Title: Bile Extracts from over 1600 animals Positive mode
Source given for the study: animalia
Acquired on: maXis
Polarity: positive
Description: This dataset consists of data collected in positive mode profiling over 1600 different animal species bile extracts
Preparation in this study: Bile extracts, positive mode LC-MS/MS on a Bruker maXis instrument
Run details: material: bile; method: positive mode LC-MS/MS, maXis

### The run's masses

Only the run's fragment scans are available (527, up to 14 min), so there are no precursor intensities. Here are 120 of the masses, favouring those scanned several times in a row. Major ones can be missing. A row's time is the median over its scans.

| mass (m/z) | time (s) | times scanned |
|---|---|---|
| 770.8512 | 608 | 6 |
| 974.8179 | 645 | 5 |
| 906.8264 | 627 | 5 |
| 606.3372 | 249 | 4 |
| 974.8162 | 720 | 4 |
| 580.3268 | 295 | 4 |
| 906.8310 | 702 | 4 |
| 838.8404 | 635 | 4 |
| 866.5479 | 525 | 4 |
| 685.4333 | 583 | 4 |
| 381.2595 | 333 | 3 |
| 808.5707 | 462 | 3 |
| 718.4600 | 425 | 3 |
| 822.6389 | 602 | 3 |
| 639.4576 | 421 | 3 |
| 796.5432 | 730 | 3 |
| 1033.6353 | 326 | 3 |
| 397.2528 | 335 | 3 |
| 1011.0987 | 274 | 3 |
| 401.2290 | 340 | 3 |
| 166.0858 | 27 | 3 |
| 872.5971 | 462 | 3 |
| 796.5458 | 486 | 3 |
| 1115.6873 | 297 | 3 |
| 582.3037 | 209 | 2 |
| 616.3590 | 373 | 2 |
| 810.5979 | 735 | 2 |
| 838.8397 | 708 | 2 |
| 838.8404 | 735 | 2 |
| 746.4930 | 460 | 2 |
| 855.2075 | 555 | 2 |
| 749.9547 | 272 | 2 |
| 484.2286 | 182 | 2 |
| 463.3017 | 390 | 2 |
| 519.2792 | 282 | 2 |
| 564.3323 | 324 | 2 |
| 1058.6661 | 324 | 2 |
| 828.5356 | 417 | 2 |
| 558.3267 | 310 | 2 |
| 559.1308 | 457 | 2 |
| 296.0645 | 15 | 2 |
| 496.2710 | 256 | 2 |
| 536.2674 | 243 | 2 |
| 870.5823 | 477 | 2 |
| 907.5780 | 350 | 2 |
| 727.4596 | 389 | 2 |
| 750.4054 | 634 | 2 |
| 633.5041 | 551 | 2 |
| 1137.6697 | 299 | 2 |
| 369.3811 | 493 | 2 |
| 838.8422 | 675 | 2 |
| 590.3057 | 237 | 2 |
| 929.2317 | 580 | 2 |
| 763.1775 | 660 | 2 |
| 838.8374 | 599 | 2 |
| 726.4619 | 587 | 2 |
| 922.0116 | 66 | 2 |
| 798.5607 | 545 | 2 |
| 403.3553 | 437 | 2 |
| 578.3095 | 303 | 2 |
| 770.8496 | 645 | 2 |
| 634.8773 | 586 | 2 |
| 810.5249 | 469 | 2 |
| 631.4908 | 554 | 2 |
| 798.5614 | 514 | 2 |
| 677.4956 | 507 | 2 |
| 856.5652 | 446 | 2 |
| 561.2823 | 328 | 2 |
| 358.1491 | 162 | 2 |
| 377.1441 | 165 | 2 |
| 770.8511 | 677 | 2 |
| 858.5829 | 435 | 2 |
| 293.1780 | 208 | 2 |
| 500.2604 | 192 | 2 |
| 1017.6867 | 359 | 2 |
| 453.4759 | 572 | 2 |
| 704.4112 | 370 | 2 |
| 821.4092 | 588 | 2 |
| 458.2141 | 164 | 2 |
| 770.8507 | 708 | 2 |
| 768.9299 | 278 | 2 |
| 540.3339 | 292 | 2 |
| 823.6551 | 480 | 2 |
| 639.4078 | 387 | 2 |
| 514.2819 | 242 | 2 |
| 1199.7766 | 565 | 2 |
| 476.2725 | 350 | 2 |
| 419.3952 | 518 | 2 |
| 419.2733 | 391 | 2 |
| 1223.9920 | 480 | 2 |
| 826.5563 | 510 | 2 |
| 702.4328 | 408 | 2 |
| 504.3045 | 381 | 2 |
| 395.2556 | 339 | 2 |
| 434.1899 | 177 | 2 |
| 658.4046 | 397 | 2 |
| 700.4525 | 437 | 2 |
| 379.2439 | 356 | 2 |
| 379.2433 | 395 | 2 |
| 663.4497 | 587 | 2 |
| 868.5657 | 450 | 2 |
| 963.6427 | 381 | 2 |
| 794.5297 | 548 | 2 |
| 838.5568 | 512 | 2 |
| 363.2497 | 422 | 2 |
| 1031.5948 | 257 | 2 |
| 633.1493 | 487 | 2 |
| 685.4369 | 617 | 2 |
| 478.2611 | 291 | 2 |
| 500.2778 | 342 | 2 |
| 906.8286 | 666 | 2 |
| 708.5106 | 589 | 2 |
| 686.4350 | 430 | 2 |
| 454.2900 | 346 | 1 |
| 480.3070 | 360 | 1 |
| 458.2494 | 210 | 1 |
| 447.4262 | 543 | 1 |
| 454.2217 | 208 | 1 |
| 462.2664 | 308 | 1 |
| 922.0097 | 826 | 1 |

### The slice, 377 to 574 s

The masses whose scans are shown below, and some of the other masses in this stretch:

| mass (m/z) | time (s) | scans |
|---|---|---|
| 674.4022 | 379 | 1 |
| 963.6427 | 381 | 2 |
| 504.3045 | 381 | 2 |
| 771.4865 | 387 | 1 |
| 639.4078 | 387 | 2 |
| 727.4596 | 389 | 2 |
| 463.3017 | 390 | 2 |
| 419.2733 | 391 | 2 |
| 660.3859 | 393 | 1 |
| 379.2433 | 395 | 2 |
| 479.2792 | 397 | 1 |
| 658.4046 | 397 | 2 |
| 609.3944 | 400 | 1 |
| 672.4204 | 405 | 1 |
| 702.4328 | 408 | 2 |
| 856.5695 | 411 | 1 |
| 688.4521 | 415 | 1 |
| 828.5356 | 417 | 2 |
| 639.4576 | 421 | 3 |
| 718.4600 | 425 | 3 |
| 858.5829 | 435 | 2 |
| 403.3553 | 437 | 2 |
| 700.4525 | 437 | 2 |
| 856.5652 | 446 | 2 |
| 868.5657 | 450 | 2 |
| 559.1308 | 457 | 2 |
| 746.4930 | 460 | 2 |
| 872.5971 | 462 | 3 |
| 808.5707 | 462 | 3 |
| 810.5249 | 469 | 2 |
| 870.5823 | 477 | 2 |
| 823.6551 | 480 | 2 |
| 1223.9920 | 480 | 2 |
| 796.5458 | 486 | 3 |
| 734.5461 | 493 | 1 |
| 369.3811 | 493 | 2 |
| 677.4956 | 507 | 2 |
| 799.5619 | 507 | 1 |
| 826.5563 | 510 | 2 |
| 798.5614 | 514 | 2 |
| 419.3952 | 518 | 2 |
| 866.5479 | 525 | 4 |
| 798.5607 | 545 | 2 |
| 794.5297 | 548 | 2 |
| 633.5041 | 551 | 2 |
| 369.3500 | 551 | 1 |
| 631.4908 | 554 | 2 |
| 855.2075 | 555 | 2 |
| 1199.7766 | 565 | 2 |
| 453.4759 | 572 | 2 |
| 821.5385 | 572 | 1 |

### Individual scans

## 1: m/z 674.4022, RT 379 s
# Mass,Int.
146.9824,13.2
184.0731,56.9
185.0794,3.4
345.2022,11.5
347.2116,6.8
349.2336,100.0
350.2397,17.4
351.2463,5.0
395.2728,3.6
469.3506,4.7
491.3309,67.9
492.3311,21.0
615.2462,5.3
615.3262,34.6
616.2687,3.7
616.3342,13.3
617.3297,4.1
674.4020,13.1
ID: Tentatively the lipid PC 24:1;O2 (C32H62NO10P, [M+Na]+). (p = 0.61)

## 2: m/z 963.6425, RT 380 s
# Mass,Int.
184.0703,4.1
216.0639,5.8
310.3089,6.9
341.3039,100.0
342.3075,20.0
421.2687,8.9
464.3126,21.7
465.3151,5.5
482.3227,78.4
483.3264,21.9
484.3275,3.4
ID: Composition C46H97N2O14P2+; not identified further. (p = 0.95) Likely class: Glycerophospholipids.

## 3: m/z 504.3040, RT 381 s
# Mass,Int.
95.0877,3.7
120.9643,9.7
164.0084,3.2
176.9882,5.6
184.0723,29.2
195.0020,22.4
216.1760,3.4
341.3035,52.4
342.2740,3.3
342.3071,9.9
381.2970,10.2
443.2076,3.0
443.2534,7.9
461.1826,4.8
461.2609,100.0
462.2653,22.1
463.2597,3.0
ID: Tentative: LPE 18:0 (C23H48NO7P, [M+Na]+).

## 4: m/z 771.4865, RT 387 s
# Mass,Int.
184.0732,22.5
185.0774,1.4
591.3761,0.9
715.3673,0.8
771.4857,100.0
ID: Tentatively the lipid PS 34:5 (C40H68NO10P, [M+NH4]+). (p = 0.59)

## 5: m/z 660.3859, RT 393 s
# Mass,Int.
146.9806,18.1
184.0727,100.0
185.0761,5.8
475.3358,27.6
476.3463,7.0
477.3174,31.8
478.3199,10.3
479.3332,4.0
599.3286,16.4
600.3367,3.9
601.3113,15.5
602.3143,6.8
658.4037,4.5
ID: Best ion formula, uncertain: C31H60NNaO10P+. (p = 0.54)

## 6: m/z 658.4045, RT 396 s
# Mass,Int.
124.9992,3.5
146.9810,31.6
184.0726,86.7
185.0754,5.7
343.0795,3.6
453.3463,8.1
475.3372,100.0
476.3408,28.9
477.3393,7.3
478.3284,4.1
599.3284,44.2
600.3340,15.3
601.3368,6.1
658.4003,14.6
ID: Tentatively the lipid PC 24:1;O (C32H62NO9P, [M+Na]+). A better scan would help confirm this. (p = 0.56)

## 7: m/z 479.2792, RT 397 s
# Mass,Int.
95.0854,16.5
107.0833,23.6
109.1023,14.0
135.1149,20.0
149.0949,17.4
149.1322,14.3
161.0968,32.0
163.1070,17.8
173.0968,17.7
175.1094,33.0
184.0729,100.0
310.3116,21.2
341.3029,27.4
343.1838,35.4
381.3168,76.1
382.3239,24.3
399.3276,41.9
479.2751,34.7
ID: Small ions: 109.1023 C8H13+, 95.0854 C7H11+.

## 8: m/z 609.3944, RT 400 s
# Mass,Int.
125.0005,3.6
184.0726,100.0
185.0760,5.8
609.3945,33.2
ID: Composition C30H59NO9P+; not identified further. The selected precursor is its M+1 isotope peak. (p = 0.93)

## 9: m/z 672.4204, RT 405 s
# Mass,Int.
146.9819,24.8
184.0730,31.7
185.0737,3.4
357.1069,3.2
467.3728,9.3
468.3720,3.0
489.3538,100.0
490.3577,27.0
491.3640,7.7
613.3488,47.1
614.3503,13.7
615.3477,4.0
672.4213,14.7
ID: [M+Na]+ of PC 25:1;O, C33H64NO9P. (p = 0.98)

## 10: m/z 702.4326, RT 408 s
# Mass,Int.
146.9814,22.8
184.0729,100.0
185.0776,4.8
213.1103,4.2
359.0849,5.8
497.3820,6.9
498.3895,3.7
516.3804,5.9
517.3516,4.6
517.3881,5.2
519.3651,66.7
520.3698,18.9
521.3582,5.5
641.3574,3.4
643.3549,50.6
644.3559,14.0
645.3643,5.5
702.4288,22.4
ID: Composition C34H66NNaO10P+; not identified further. (p = 0.97) Likely class: Glycerophospholipids.

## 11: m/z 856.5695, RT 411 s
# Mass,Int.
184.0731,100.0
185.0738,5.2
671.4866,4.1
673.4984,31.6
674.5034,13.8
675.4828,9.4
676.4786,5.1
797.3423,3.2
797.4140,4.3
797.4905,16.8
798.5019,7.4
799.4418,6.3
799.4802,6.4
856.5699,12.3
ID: Best ion formula, uncertain: C44H84NNaO11P+. (p = 0.59)

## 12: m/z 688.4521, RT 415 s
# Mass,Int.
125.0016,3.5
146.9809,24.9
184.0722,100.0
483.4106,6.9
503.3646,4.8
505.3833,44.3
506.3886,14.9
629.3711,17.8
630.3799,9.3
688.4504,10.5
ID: Likely the lipid PS O-30:3 (C36H66NO9P, [M+H]+). A better scan would help confirm this. (p = 0.76)

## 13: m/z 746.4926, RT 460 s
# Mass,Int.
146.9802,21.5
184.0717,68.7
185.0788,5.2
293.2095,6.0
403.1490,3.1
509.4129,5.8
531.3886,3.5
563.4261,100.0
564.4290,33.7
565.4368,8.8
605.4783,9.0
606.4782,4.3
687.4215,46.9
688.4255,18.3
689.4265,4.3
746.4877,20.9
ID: Best ion formula, uncertain: C37H74NNaO10P+. (p = 0.62)

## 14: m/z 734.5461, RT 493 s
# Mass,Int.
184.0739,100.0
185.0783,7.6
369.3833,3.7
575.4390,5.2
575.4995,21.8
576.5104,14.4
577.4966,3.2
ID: Best ion formula, uncertain: C43H77NO6P+. Another ion of the same compound would help confirm this. (p = 0.58)

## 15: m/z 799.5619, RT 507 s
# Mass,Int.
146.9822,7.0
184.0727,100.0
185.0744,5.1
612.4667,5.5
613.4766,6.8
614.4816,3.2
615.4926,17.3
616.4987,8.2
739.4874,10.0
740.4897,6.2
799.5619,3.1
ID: Tentatively the lipid PC 36:4;O (C44H80NO9P, [M+H]+). The selected precursor is its M+1 isotope peak. (p = 0.68)

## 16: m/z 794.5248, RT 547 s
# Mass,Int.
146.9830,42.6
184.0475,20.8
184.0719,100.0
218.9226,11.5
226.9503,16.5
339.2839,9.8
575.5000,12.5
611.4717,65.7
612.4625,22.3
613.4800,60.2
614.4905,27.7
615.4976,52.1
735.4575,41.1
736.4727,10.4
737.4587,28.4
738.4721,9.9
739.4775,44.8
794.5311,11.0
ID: Tentatively the lipid PC 36:6;O (C44H76NO9P, [M+H]+). A better scan would help confirm this. (p = 0.68)

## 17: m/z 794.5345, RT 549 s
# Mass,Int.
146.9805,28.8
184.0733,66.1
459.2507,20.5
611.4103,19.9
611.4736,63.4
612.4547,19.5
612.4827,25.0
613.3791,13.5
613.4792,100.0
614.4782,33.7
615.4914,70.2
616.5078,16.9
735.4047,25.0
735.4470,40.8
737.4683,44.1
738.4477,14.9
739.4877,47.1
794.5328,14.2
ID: Best ion formula, uncertain: C44H77NO9P+. Another ion of the same compound would help confirm this. (p = 0.52)

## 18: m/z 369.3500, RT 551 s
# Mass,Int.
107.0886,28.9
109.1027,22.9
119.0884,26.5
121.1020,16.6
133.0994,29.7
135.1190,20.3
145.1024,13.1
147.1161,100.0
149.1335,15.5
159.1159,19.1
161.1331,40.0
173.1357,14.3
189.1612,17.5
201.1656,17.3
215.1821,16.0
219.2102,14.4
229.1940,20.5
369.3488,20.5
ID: Assigned ions: 161.1331 C12H17+, 147.1161 C11H15+. Composition C27H45+; not identified further. (p = 0.99) Likely class: Steroids and steroid derivatives.

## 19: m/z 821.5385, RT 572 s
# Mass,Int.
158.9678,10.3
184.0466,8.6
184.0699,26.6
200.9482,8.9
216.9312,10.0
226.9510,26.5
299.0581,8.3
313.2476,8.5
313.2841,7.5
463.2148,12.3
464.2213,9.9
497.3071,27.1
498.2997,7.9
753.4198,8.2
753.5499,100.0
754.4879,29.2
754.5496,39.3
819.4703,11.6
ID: Best ion formula, uncertain: C45H83KO8P+. Another ion of the same compound would help confirm this. (p = 0.67)

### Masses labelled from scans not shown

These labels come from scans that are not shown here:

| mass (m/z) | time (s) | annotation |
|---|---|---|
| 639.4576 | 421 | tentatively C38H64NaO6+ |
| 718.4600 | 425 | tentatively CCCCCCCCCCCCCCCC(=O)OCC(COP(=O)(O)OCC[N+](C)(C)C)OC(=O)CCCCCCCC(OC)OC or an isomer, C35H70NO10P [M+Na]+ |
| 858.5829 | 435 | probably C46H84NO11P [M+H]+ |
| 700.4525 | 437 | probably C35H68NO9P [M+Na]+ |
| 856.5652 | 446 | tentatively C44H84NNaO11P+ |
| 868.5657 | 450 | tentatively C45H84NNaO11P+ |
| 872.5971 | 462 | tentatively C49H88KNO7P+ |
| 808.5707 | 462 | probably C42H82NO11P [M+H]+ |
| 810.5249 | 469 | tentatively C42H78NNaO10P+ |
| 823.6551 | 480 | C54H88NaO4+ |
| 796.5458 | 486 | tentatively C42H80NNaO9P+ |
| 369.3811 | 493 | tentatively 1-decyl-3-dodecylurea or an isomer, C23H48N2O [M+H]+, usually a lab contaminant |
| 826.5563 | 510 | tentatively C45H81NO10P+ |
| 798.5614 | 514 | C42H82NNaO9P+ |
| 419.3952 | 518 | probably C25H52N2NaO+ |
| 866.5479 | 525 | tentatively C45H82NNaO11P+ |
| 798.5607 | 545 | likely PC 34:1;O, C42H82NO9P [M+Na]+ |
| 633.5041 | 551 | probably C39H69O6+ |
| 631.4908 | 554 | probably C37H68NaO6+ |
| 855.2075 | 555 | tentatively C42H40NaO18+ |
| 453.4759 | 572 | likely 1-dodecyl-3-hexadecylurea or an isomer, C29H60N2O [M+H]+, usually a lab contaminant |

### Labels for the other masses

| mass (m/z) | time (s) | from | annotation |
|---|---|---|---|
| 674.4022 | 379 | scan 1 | tentatively PC 24:1;O2, C32H62NO10P [M+Na]+ |
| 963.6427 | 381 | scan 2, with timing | probably [2M+H]+ of the molecule that gives 504.3045 (tentatively LPE 18:0 or an isomer) |
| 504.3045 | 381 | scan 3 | tentatively LPE 18:0 or an isomer, C23H48NO7P [M+Na]+ |
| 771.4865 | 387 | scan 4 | tentatively PS 34:5, C40H68NO10P [M+NH4]+ |
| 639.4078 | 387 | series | probably an ethoxylated polymer, one of a series 44.026 Da apart in neutral mass |
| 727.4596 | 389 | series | probably an ethoxylated polymer, one of a series 44.026 Da apart in neutral mass |
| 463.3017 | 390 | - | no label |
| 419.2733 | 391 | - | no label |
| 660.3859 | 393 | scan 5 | tentatively C31H60NNaO10P+ |
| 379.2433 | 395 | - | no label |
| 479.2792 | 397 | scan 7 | no label |
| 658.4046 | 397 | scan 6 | tentatively PC 24:1;O, C32H62NO9P [M+Na]+ |
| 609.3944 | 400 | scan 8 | perhaps an isotope peak of C30H59NO9P+ |
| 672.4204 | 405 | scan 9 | PC 25:1;O, C33H64NO9P [M+Na]+ |
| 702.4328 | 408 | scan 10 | C34H66NNaO10P+ |
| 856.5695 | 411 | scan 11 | tentatively C44H84NNaO11P+ |
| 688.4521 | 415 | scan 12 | likely PS O-30:3, C36H66NO9P [M+H]+ |
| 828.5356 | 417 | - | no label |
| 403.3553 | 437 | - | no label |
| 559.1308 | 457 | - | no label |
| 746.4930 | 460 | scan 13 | tentatively C37H74NNaO10P+ |
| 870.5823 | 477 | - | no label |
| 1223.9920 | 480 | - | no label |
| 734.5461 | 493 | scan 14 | tentatively C43H77NO6P+ |
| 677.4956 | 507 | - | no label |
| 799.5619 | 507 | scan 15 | perhaps an isotope peak of C44H81NO9P+ |
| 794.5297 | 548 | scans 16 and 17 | tentatively PC 36:6;O, C44H76NO9P [M+H]+ |
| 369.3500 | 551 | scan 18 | C27H45+ |
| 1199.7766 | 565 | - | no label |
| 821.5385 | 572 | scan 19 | tentatively C45H83KO8P+ |

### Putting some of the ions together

- At 381 s, 2 masses probably come from one molecule, tentatively LPE 18:0 or an isomer (C23H48NO7P): 504.3045 [M+Na]+ and 963.6427 [2M+H]+.